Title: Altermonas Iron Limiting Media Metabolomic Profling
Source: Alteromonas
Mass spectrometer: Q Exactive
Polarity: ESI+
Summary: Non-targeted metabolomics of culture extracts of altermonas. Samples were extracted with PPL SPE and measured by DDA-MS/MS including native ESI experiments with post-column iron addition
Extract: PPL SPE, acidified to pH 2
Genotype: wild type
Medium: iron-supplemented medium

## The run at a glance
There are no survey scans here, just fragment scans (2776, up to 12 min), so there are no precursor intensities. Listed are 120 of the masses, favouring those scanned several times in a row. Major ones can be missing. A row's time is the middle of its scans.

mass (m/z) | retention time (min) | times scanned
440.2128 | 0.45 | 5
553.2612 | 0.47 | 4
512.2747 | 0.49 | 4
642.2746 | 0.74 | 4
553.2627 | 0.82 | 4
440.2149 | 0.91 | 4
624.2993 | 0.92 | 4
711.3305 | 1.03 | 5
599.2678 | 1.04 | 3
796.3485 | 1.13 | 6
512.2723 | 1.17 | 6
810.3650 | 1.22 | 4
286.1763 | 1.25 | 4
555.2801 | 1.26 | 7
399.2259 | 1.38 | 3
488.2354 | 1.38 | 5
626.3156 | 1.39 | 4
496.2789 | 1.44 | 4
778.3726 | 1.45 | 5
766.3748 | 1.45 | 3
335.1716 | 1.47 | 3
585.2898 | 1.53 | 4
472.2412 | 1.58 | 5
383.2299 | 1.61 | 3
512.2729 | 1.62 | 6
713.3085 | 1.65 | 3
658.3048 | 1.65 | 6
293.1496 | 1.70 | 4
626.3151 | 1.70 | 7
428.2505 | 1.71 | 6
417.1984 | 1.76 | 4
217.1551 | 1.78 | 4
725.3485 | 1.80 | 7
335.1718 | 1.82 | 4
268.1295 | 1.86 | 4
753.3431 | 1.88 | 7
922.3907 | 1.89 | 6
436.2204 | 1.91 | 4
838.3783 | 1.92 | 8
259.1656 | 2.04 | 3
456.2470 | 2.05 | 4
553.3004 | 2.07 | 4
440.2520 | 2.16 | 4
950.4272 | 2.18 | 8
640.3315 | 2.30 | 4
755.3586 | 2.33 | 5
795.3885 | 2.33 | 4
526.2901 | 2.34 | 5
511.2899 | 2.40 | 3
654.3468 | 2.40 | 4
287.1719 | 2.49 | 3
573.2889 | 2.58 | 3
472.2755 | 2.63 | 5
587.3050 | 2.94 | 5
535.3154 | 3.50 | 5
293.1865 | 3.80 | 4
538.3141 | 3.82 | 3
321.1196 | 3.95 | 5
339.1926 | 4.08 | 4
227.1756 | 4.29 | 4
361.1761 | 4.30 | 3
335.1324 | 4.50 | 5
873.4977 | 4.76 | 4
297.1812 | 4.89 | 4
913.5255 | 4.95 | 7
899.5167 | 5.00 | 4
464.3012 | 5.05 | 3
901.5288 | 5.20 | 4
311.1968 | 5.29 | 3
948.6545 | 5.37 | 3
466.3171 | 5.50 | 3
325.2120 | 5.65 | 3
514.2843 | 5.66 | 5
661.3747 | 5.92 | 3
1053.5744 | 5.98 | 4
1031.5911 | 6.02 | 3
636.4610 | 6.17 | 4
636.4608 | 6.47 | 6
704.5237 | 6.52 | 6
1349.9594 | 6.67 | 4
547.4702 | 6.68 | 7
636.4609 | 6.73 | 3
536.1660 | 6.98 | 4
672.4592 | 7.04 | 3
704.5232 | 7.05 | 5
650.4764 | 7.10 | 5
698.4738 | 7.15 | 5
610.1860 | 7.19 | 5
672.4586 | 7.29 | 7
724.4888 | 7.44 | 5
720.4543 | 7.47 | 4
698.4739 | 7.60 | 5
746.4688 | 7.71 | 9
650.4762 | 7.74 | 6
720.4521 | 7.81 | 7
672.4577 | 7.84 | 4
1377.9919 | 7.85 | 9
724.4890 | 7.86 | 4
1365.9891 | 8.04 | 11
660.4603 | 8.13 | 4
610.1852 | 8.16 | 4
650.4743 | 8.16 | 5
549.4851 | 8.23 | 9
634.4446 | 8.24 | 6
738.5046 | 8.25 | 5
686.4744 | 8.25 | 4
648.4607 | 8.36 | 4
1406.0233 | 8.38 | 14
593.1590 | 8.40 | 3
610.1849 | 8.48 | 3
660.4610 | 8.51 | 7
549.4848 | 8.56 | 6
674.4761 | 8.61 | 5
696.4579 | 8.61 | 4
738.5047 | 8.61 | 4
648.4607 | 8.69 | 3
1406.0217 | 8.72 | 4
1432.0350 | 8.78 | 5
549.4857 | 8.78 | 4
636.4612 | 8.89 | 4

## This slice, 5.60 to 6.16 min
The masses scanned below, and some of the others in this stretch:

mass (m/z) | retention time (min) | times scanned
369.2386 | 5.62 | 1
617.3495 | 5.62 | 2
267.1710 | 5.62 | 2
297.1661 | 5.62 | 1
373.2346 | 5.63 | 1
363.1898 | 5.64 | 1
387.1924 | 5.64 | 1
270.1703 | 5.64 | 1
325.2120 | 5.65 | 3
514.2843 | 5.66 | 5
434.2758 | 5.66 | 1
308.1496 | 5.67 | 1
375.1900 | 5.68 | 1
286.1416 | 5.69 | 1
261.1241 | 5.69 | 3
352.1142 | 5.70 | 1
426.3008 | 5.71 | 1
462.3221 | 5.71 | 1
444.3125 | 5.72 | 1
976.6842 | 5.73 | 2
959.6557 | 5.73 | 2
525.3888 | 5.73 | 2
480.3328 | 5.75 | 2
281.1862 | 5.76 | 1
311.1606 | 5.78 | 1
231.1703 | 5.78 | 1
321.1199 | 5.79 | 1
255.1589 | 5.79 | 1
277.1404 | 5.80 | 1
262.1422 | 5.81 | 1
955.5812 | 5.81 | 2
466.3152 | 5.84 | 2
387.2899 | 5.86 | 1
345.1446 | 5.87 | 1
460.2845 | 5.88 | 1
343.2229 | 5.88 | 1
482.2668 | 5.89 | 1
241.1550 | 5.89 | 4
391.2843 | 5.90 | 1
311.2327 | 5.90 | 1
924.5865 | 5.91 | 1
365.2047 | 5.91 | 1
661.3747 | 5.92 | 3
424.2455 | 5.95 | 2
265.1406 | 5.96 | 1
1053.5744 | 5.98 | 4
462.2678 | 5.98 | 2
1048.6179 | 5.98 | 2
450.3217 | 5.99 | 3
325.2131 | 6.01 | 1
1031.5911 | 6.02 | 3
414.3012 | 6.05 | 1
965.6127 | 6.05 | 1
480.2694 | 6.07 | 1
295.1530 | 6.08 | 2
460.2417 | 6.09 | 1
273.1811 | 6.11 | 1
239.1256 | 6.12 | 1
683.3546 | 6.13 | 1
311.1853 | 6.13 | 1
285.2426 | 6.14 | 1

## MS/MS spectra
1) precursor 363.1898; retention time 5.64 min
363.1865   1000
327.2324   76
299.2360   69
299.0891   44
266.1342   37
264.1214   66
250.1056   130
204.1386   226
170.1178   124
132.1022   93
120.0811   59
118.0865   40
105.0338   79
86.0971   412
Low-mass fragments fit 170.1178 C9H16NO2+, 132.1022 C6H14NO2+, 120.0811 C8H10N+, 118.0865 C5H12NO2+, 86.0971 C5H12N+. Commonly read as 86.0971 (leucine or isoleucine immonium), though other structures fit. Candidate ion formulas, none certain: C17H28N2NaO5+, score 0.09.

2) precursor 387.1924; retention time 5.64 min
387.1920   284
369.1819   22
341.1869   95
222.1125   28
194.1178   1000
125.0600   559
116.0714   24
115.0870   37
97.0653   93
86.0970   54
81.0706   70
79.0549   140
C21H27N2O5+; most likely C21H26N2O5 as [M+H]+. No structure assigned. Likely class: Carboxylic acids and derivatives.
Fragment ions: 79.0549: C6H7+ | 81.0706: C6H9+ | 86.0970: C5H12N+ | 97.0653: C6H9O+ | 125.0600: C7H9O2+ | 194.1178: C11H16NO2+ | 341.1869: C20H25N2O3+ (loss of CH2O2) | 387.1920: precursor

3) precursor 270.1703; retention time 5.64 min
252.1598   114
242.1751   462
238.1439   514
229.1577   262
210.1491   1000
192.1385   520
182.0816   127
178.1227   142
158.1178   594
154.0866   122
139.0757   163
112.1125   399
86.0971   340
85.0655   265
C14H24NO4+; most likely C14H23NO4 as [M+H]+. No structure assigned.
Fragment ions: 85.0655: C5H9O+ | 86.0971: C5H12N+ | 112.1125: C7H14N+ | 139.0757: C8H11O2+ | 154.0866: C8H12NO2+ | 158.1178: C8H16NO2+ | 178.1227: C11H16NO+ (loss of C3H8O3) | 182.0816: C9H12NO3+ (loss of C5H12O) | 192.1385: C12H18NO+ (loss of C2H6O3) | 210.1491: C12H20NO2+ (loss of C2H4O2) | 238.1439: C13H20NO3+ (loss of CH4O) | 242.1751: C13H24NO3+ (loss of CO) | 252.1598: C14H22NO3+ (loss of H2O)

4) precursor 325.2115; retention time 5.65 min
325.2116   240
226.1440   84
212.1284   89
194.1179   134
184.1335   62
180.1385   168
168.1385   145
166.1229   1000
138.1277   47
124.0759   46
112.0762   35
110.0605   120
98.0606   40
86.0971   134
The ion is C17H29N2O4+. Likely class: Carboxylic acids and derivatives.
Fragment ions: 86.0971: C5H12N+ | 98.0606: C5H8NO+ | 110.0605: C6H8NO+ | 124.0759: C7H10NO+ | 138.1277: C9H16N+ | 166.1229: C10H16NO+ | 168.1385: C10H18NO+ | 180.1385: C11H18NO+ | 184.1335: C10H18NO2+ | 194.1179: C11H16NO2+ | 212.1284: C11H18NO3+ | 226.1440: C12H20NO3+ (loss of C5H9NO) | 325.2116: precursor

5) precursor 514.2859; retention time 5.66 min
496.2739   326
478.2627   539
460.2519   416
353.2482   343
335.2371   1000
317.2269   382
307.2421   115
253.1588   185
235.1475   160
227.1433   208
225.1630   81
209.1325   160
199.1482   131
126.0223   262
Tentatively 7-oxo-taurodeoxycholate, CC(CCC(=O)NCCS(=O)(=O)O)C1CCC2C3C(=O)CC4CC(O)CCC4(C)C3CC(O)C12C (C26H43NO7S, [M+H]+). Likely class: Steroids and steroid derivatives.
Candidates for C26H43NO7S [M+H]+, with the chance of each: 53% 7-oxo-taurodeoxycholate, CC(CCC(=O)NCCS(=O)(=O)O)C1CCC2C3C(=O)CC4CC(O)CCC4(C)C3CC(O)C12C | 47% something else
Fragment ions: 126.0223: C2H8NO3S+ | 199.1482: C15H19+ | 209.1325: C16H17+ | 227.1433: C16H19O+ | 235.1475: C18H19+ | 253.1588: C18H21O+ | 307.2421: C23H31+ | 317.2269: C24H29+ | 335.2371: C24H31O+ | 353.2482: C24H33O2+ | 460.2519: C26H38NO4S+ (loss of 3 H2O) | 478.2627: C26H40NO5S+ (loss of 2 H2O) | 496.2739: C26H42NO6S+ (loss of H2O)

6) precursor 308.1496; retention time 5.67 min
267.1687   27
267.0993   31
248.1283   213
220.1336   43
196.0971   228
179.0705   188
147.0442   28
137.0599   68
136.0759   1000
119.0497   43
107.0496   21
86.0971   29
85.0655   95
The ion is C16H22NO5+. Likely class: Carboxylic acids and derivatives.
Fragment ions: 85.0655: C5H9O+ | 119.0497: C8H7O+ | 136.0759: C8H10NO+ | 137.0599: C8H9O2+ | 179.0705: C10H11O3+ | 196.0971: C10H14NO3+ | 220.1336: C13H18NO2+ (loss of C3H4O3) | 248.1283: C14H18NO3+ (loss of C2H4O2)

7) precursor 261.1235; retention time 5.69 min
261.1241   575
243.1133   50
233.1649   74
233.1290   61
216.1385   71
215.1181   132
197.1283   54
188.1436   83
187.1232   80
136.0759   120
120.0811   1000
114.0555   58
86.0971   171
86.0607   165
The ion is C14H17N2O3+. Likely class: Carboxylic acids and derivatives.
Fragment ions: 86.0607: C4H8NO+ | 86.0971: C5H12N+ | 114.0555: C5H8NO2+ | 120.0811: C8H10N+ | 136.0759: C8H10NO+ | 187.1232: C12H15N2+ (loss of C2H2O3) | 215.1181: C13H15N2O+ (loss of CH2O2) | 233.1290: C13H17N2O2+ (loss of CO) | 243.1133: C14H15N2O2+ (loss of H2O) | 261.1241: precursor

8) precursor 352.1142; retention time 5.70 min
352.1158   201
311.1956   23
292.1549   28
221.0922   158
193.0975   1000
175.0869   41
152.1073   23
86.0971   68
Candidate ion formulas, none certain: C15H18N3O7+, score 0.51; C16H19FN3O3S+, score 0.48. Top candidate: [M+H]+ of C15H17N3O7. Assuming C15H18N3O7+: peaks explained: 221.0922 C11H13N2O3+, 193.0975 C10H13N2O2+, 175.0869 C10H11N2O+, 86.0971 C5H12N+.

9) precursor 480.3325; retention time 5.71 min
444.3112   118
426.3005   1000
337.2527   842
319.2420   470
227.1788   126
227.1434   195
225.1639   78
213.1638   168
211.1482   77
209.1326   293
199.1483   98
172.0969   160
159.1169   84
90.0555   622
Level 2: Ala-CA | C27H45NO6 | [M+H]+ | CC12C(O)CC3C(C(O)CC4CC(O)CCC43C)C1CCC2C(C)CCC(=O)NC(C)C(=O)O.
Fragment ions: 90.0555: C3H8NO2+ | 159.1169: C12H15+ | 172.0969: C8H14NO3+ from *C(C)CCC(=O)NC(C)C(=O)O | 199.1483: C15H19+ | 209.1326: C16H17+ | 211.1482: C16H19+ | 213.1638: C16H21+ | 225.1639: C17H21+ | 227.1434: C16H19O+ | 227.1788: C17H23+ | 319.2420: C24H31+ | 337.2527: C24H33O+ | 426.3005: C27H40NO3+ (loss of 3 H2O) | 444.3112: C27H42NO4+ (loss of 2 H2O)

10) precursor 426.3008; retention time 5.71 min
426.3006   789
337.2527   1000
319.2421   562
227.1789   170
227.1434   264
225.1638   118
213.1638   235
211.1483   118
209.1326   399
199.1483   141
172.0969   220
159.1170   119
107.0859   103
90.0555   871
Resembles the [M+H-2H2O]+ spectrum of Ala-DCA (CC(NC(=O)CCC(C)C1CCC2C3CCC4CC(O)CCC4(C)C3CC(O)C12C)C(=O)O, m/z 428.3159); the precursor differs by -H2. That gives C27H40NO3+. Treat the relationship as a lead only.
Fragment ions: 90.0555: C3H8NO2+ | 107.0859: C8H11+ | 159.1170: C12H15+ | 172.0969: C8H14NO3+ | 199.1483: C15H19+ | 209.1326: C16H17+ | 211.1483: C16H19+ | 213.1638: C16H21+ | 225.1638: C17H21+ | 227.1434: C16H19O+ | 227.1789: C17H23+ | 319.2421: C24H31+ | 337.2527: C24H33O+ (loss of C3H7NO2) | 426.3006: precursor

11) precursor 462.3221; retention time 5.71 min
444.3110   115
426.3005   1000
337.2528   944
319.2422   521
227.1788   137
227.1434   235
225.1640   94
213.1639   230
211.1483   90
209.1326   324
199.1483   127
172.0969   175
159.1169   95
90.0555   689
Appears at about the same time as scan 9, and together they fit one molecule, C27H45NO6, as [M+H]+ there and [M+H-H2O]+ here. The ion is then C27H44NO5+.
Fragment ions: 90.0555: C3H8NO2+ | 159.1169: C12H15+ | 172.0969: C8H14NO3+ | 199.1483: C15H19+ | 209.1326: C16H17+ | 211.1483: C16H19+ | 213.1639: C16H21+ | 225.1640: C17H21+ | 227.1434: C16H19O+ | 227.1788: C17H23+ | 319.2422: C24H31+ | 337.2528: C24H33O+ | 426.3005: C27H40NO3+ (loss of 2 H2O) | 444.3110: C27H42NO4+ (loss of H2O)

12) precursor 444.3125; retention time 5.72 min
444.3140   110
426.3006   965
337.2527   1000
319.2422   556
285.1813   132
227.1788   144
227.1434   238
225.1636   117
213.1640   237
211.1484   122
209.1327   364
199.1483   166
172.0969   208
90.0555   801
Elutes with scan 9, and the two masses fit one molecule, C27H45NO6, as [M+H]+ there and [M+H-2H2O]+ here. That would make the ion C27H42NO4+.
Fragment ions: 90.0555: C3H8NO2+ | 172.0969: C8H14NO3+ | 199.1483: C15H19+ | 209.1327: C16H17+ | 211.1484: C16H19+ | 213.1640: C16H21+ | 225.1636: C17H21+ | 227.1434: C16H19O+ | 227.1788: C17H23+ | 319.2422: C24H31+ | 337.2527: C24H33O+ | 426.3006: C27H40NO3+ (loss of H2O) | 444.3140: precursor

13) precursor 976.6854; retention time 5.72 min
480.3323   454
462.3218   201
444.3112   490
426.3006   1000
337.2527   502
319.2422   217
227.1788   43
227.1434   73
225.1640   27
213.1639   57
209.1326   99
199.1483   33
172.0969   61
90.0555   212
Appears at about the same time as scan 9, and together they fit one molecule, C27H45NO6, as [M+H]+ there and [2M+NH4]+ here. So this ion is probably C54H94N3O12+.
Fragment ions: 90.0555: C3H8NO2+ | 172.0969: C8H14NO3+ | 209.1326: C16H17+ | 213.1639: C16H21+ | 227.1434: C16H19O+ | 227.1788: C17H23+ | 319.2422: C24H31+ | 337.2527: C24H33O+ | 426.3006: C27H40NO3+ | 444.3112: C27H42NO4+ | 462.3218: C27H44NO5+ | 480.3323: C27H46NO6+

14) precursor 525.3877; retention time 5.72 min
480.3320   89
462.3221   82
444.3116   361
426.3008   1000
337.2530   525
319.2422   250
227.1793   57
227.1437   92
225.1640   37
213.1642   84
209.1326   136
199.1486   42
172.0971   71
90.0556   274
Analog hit: Cholylsarcosine | CC(CCC(=O)N(C)CC(=O)O)C1CCC2C3C(O)CC4CC(O)CCC4(C)C3CC(O)C12C | [M+NH4]+ | delta +28.0313 | +C2H4. Ion C29H53N2O6+, neutral C29H49NO6. The formula is firmer than the structure.
Fragment ions: 90.0556: C3H8NO2+ | 172.0971: C8H14NO3+ | 199.1486: C15H19+ | 209.1326: C16H17+ | 213.1642: C16H21+ | 227.1437: C16H19O+ | 426.3008: C27H40NO3+ | 444.3116: C27H42NO4+ | 462.3221: C27H44NO5+ | 480.3320: C27H46NO6+ (loss of C2H7N)

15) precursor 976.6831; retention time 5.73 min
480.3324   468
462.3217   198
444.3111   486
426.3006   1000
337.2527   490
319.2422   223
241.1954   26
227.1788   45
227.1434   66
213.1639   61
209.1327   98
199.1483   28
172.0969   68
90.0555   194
Elutes with scan 9, and together they fit one molecule, C27H45NO6, as [M+H]+ there and [2M+NH4]+ here. That would make the ion C54H94N3O12+.
Fragment ions: 90.0555: C3H8NO2+ | 172.0969: C8H14NO3+ | 209.1327: C16H17+ | 213.1639: C16H21+ | 227.1434: C16H19O+ | 227.1788: C17H23+ | 319.2422: C24H31+ | 337.2527: C24H33O+ | 426.3006: C27H40NO3+ | 444.3111: C27H42NO4+ | 462.3217: C27H44NO5+ | 480.3324: C27H46NO6+

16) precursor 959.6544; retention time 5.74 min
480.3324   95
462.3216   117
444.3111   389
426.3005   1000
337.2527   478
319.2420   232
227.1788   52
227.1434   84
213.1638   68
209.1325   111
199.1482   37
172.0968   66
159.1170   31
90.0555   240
Appears at about the same time as scan 9, and the two masses fit one molecule, C27H45NO6, as [M+H]+ there and [2M+H]+ here. That would make the ion C54H91N2O12+.
Candidates for C27H45NO6 [2M+H]+, with the chance of each: 20% Ala-CA, CC(NC(=O)CCC(C)C1CCC2C3C(O)CC4CC(O)CCC4(C)C3CC(O)C12C)C(=O)O | 5% Cholylsarcosine, CC(CCC(=O)N(C)CC(=O)O)C1CCC2C3C(O)CC4CC(O)CCC4(C)C3CC(O)C12C | 75% something else
Fragment ions: 90.0555: C3H8NO2+ | 172.0968: C8H14NO3+ | 209.1325: C16H17+ | 213.1638: C16H21+ | 227.1434: C16H19O+ | 227.1788: C17H23+ | 319.2420: C24H31+ | 337.2527: C24H33O+ | 426.3005: C27H40NO3+ | 444.3111: C27H42NO4+ | 462.3216: C27H44NO5+ | 480.3324: C27H46NO6+

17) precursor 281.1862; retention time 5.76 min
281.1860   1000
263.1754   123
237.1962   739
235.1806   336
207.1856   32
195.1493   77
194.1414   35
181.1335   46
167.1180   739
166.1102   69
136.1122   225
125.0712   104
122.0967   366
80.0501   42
The ion is C15H25N2O3+.
Fragment ions: 80.0501: C5H6N+ | 122.0967: C8H12N+ | 125.0712: C6H9N2O+ | 136.1122: C9H14N+ | 167.1180: C9H15N2O+ | 181.1335: C10H17N2O+ | 195.1493: C11H19N2O+ (loss of C4H6O2) | 207.1856: C13H23N2+ (loss of C2H2O3) | 235.1806: C14H23N2O+ (loss of CH2O2) | 237.1962: C14H25N2O+ (loss of CO2) | 263.1754: C15H23N2O2+ (loss of H2O) | 281.1860: precursor

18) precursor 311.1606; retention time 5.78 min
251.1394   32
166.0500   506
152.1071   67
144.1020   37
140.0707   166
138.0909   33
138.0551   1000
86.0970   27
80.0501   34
C15H23N2O5+; most likely C15H22N2O5 as [M+H]+. No structure assigned. Likely class: Carboxylic acids and derivatives.
Fragment ions: 138.0551: C7H8NO2+ | 140.0707: C7H10NO2+ | 152.1071: C9H14NO+ | 166.0500: C8H8NO3+

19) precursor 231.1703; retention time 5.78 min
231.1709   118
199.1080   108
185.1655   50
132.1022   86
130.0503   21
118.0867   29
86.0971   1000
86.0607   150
Tentatively H-Ile-Val-OH, CCC(C)C(N)C(=O)NC(C(=O)O)C(C)C or a related isomer (C11H22N2O3, [M+H]+). Likely class: Carboxylic acids and derivatives.
Candidates for C11H22N2O3 [M+H]+, with the chance of each: 25% H-Ile-Val-OH, CCC(C)C(N)C(=O)NC(C(=O)O)C(C)C | 6% Leucylvaline, CC(C)CC(N)C(=O)NC(C(=O)O)C(C)C | 69% something else
Fragment ions: 86.0607: C4H8NO+ | 86.0971: C5H12N+ | 132.1022: C6H14NO2+ (loss of C5H9NO) | 185.1655: C10H21N2O+ (loss of CH2O2) | 231.1709: precursor

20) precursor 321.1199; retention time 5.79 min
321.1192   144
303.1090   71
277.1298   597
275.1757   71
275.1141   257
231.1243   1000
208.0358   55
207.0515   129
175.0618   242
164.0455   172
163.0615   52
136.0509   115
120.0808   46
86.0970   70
C14H17N4O5+; most likely C14H16N4O5 as [M+H]+. No structure assigned. Likely class: Carboxylic acids and derivatives.
Fragment ions: 86.0970: C5H12N+ | 120.0808: C8H10N+ | 136.0509: C6H6N3O+ | 163.0615: C7H7N4O+ | 164.0455: C7H6N3O2+ | 175.0618: C8H7N4O+ | 207.0515: C8H7N4O3+ | 208.0358: C8H6N3O4+ | 231.1243: C12H15N4O+ (loss of C2H2O4) | 275.1141: C13H15N4O3+ (loss of CH2O2) | 277.1298: C13H17N4O3+ (loss of CO2) | 303.1090: C14H15N4O4+ (loss of H2O) | 321.1192: precursor

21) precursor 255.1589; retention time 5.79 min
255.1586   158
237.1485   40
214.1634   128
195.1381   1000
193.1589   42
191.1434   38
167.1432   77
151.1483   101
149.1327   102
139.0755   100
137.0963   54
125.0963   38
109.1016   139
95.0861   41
C14H23O4+; most likely C14H22O4 as [M+H]+. No structure assigned.
Fragment ions: 95.0861: C7H11+ | 109.1016: C8H13+ | 137.0963: C9H13O+ | 139.0755: C8H11O2+ | 149.1327: C11H17+ | 151.1483: C11H19+ | 167.1432: C11H19O+ (loss of C3H4O3) | 193.1589: C13H21O+ (loss of CH2O3) | 195.1381: C12H19O2+ (loss of C2H4O2) | 237.1485: C14H21O3+ (loss of H2O) | 255.1586: precursor

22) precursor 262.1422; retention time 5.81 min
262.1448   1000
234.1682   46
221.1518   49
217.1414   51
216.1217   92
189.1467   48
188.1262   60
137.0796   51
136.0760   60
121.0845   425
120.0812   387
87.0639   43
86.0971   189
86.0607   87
Low-mass fragments fit 136.0760 C8H10NO+, 120.0812 C8H10N+, 86.0971 C5H12N+, 86.0607 C4H8NO+. Commonly read as 120.0812 (phenylalanine immonium), 86.0971 (leucine or isoleucine immonium), though other structures fit.

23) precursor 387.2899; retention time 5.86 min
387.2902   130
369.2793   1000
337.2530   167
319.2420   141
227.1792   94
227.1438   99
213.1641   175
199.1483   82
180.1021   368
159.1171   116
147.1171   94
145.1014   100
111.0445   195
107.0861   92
[M+H-2H2O]+ of C25H42O5; probably COC(=O)CCC(C)C1CCC2C3C(O)C(O)C4CC(O)CCC4(C)C3CCC12C or a near isomer. Likely class: Steroids and steroid derivatives.
Candidates, with the chance of each: 22% COC(=O)CCC(C)C1CCC2C3C(O)C(O)C4CC(O)CCC4(C)C3CCC12C as [M+H-2H2O]+ | 8% COC(=O)CCC(C)C1CCC2C3C(O)CC4(O)CC(O)CCC4(C)C3CCC12C as [M+H-2H2O]+ | 4% COC(=O)CCC(C)C1CCC2C3CC(=O)C4CC(O)CCC4(C)C3CCC12C as [M+H-H2O]+ | 66% something else
Fragment ions: 107.0861: C8H11+ | 111.0445: C6H7O2+ | 145.1014: C11H13+ | 147.1171: C11H15+ | 159.1171: C12H15+ | 199.1483: C15H19+ | 213.1641: C16H21+ | 227.1438: C16H19O+ | 227.1792: C17H23+ | 319.2420: C24H31+ | 337.2530: C24H33O+ | 369.2793: C25H37O2+ (loss of H2O) | 387.2902: precursor

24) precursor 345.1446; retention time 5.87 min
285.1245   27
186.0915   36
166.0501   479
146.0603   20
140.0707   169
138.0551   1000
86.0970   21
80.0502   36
C18H21N2O5+; most likely C18H20N2O5 as [M+H]+. No structure assigned.
Fragment ions: 138.0551: C7H8NO2+ | 140.0707: C7H10NO2+ | 166.0501: C8H8NO3+

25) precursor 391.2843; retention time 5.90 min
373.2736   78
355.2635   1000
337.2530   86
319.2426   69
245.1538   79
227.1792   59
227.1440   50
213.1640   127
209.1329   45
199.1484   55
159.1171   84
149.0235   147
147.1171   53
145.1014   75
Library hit: cholic acid; C24H40O5; [M+H-H2O]+; CC(CCC(=O)O)C1CCC2C3C(O)CC4CC(O)CCC4(C)C3CC(O)C12C. Could also be 1,3,12-Trihydroxycholan-24-oic acid (CC(CCC(=O)O)C1CCC2C3CCC4CC(O)CC(O)C4(C)C3CC(O)C12C). (Steroids and steroid derivatives).
Fragment ions: 145.1014: C11H13+ | 147.1171: C11H15+ | 149.0235: C8H5O3+ | 159.1171: C12H15+ | 199.1484: C15H19+ | 209.1329: C16H17+ | 213.1640: C16H21+ | 227.1792: C17H23+ | 245.1538: C16H21O2+ | 319.2426: C24H31+ | 337.2530: C24H33O+ (loss of 3 H2O) | 355.2635: C24H35O2+ (loss of 2 H2O) | 373.2736: C24H37O3+ (loss of H2O)

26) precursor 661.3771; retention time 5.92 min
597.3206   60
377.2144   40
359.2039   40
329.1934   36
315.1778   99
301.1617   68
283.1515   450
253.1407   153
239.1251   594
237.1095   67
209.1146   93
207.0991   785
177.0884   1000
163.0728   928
No confident match or formula.

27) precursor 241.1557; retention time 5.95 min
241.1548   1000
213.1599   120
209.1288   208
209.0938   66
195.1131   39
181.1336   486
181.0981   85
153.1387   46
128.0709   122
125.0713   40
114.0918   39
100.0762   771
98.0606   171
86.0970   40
C12H21N2O3+; most likely C12H20N2O3 as [M+H]+. No structure assigned. Likely class: Carboxylic acids and derivatives.
Candidates for C12H20N2O3 [M+H]+, with the chance of each: 21% Gallaecimonamide B, COC12CCCN1C(=O)C(CC(C)C)NC2=O | 13% Methylcordysinin A, COC1CCC2C(=O)NC(CC(C)C)C(=O)N12 | 66% something else
Fragment ions: 86.0970: C5H12N+ | 98.0606: C5H8NO+ | 100.0762: C5H10NO+ | 114.0918: C6H12NO+ | 125.0713: C6H9N2O+ | 128.0709: C6H10NO2+ | 153.1387: C9H17N2+ (loss of C3H4O3) | 181.0981: C9H13N2O2+ (loss of C3H8O) | 181.1336: C10H17N2O+ (loss of C2H4O2) | 195.1131: C10H15N2O2+ (loss of C2H6O) | 209.1288: C11H17N2O2+ (loss of CH4O) | 213.1599: C11H21N2O2+ (loss of CO) | 241.1548: precursor

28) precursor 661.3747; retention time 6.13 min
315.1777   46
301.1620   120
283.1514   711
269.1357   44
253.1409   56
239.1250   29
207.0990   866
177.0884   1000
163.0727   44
Candidate ion formulas, none certain: C31H58NaO13+, score 0.24; C38H54NaO8+, score 0.10.

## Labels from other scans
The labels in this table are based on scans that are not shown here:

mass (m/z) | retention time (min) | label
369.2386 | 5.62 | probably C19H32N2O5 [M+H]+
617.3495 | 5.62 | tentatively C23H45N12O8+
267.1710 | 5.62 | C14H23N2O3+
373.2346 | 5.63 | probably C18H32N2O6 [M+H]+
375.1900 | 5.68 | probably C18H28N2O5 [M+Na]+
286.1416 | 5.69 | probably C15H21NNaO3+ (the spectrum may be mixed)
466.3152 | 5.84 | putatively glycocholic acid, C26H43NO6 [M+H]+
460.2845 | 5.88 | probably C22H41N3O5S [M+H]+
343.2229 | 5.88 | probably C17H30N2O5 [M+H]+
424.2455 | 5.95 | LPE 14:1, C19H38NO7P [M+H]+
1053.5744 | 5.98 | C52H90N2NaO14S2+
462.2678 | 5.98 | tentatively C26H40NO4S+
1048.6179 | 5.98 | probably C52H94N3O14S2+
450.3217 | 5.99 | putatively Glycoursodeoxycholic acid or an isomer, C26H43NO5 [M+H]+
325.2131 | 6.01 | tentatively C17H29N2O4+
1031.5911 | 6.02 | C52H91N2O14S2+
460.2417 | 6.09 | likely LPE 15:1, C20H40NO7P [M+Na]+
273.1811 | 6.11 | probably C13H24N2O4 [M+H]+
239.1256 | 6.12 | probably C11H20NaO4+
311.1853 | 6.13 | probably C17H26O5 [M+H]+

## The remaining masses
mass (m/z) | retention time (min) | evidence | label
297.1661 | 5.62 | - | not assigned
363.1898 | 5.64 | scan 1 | not assigned
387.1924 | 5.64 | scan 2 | probably C21H26N2O5 [M+H]+
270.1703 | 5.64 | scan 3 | probably C14H23NO4 [M+H]+
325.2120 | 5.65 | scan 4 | C17H29N2O4+
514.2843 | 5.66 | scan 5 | tentatively 7-oxo-taurodeoxycholate, C26H43NO7S [M+H]+
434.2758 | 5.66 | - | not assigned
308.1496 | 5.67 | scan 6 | C16H22NO5+
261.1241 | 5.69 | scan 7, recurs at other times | C14H17N2O3+ (perhaps background, or a peak's tail)
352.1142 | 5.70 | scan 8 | not assigned
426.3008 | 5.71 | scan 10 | C27H40NO3+
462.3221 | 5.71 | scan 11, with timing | probably [M+H-H2O]+ of the molecule that gives 480.3328 (putatively Ala-CA)
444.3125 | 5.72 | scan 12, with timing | probably [M+H-2H2O]+ of the molecule that gives 480.3328 (putatively Ala-CA)
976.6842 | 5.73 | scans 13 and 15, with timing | probably [2M+NH4]+ of the molecule that gives 480.3328 (putatively Ala-CA)
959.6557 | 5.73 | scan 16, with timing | probably [2M+H]+ of the molecule that gives 480.3328 (putatively Ala-CA)
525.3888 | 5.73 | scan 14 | probably C29H49NO6 [M+NH4]+
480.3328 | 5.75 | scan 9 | putatively Ala-CA, C27H45NO6 [M+H]+
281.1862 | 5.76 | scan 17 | C15H25N2O3+
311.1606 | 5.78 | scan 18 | probably C15H22N2O5 [M+H]+
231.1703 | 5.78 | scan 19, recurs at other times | tentatively H-Ile-Val-OH or an isomer, C11H22N2O3 [M+H]+ (perhaps background, or a peak's tail)
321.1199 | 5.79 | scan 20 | probably C14H16N4O5 [M+H]+
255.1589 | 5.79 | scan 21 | probably C14H22O4 [M+H]+
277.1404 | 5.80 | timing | probably [M+Na]+ of the molecule that gives 255.1589 (C14H22O4)
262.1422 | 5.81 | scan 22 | not assigned
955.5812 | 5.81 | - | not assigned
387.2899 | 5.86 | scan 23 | likely COC(=O)CCC(C)C1CCC2C3C(O)C(O)C4CC(O)CCC4(C)C3CCC12C or an isomer, C25H42O5 [M+H-2H2O]+
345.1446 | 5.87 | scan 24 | probably C18H20N2O5 [M+H]+
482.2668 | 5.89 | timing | probably [M+Na]+ of the molecule that gives 460.2845 (C22H41N3O5S)
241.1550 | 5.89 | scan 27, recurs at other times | probably C12H20N2O3 [M+H]+ (perhaps background, or a peak's tail)
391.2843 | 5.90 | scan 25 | putatively cholic acid or an isomer, C24H40O5 [M+H-H2O]+
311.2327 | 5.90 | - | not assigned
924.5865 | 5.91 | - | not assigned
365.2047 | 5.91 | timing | probably [M+Na]+ of the molecule that gives 343.2229 (C17H30N2O5)
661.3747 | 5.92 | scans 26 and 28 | not assigned
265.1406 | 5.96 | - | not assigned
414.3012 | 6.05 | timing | probably [M+H-2H2O]+ of the molecule that gives 450.3217 (putatively Glycoursodeoxycholic acid or an isomer)
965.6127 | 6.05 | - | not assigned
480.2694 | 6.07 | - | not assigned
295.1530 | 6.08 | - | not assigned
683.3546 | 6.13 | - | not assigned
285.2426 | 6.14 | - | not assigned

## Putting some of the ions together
- At 5.75 min, 5 masses probably come from one molecule, putatively Ala-CA (C27H45NO6): 480.3328 [M+H]+, 462.3221 [M+H-H2O]+, 444.3125 [M+H-2H2O]+, 959.6557 [2M+H]+ and 976.6842 [2M+NH4]+.
- At 5.79 min, 2 masses probably come from one molecule, C14H22O4: 255.1589 [M+H]+ and 277.1404 [M+Na]+.
- At 5.88 min, 2 masses probably come from one molecule, C22H41N3O5S: 460.2845 [M+H]+ and 482.2668 [M+Na]+.
- At 5.88 min, 2 masses probably come from one molecule, C17H30N2O5: 343.2229 [M+H]+ and 365.2047 [M+Na]+.
- At 5.99 min, 2 masses probably come from one molecule, putatively Glycoursodeoxycholic acid or an isomer (C26H43NO5): 450.3217 [M+H]+ and 414.3012 [M+H-2H2O]+.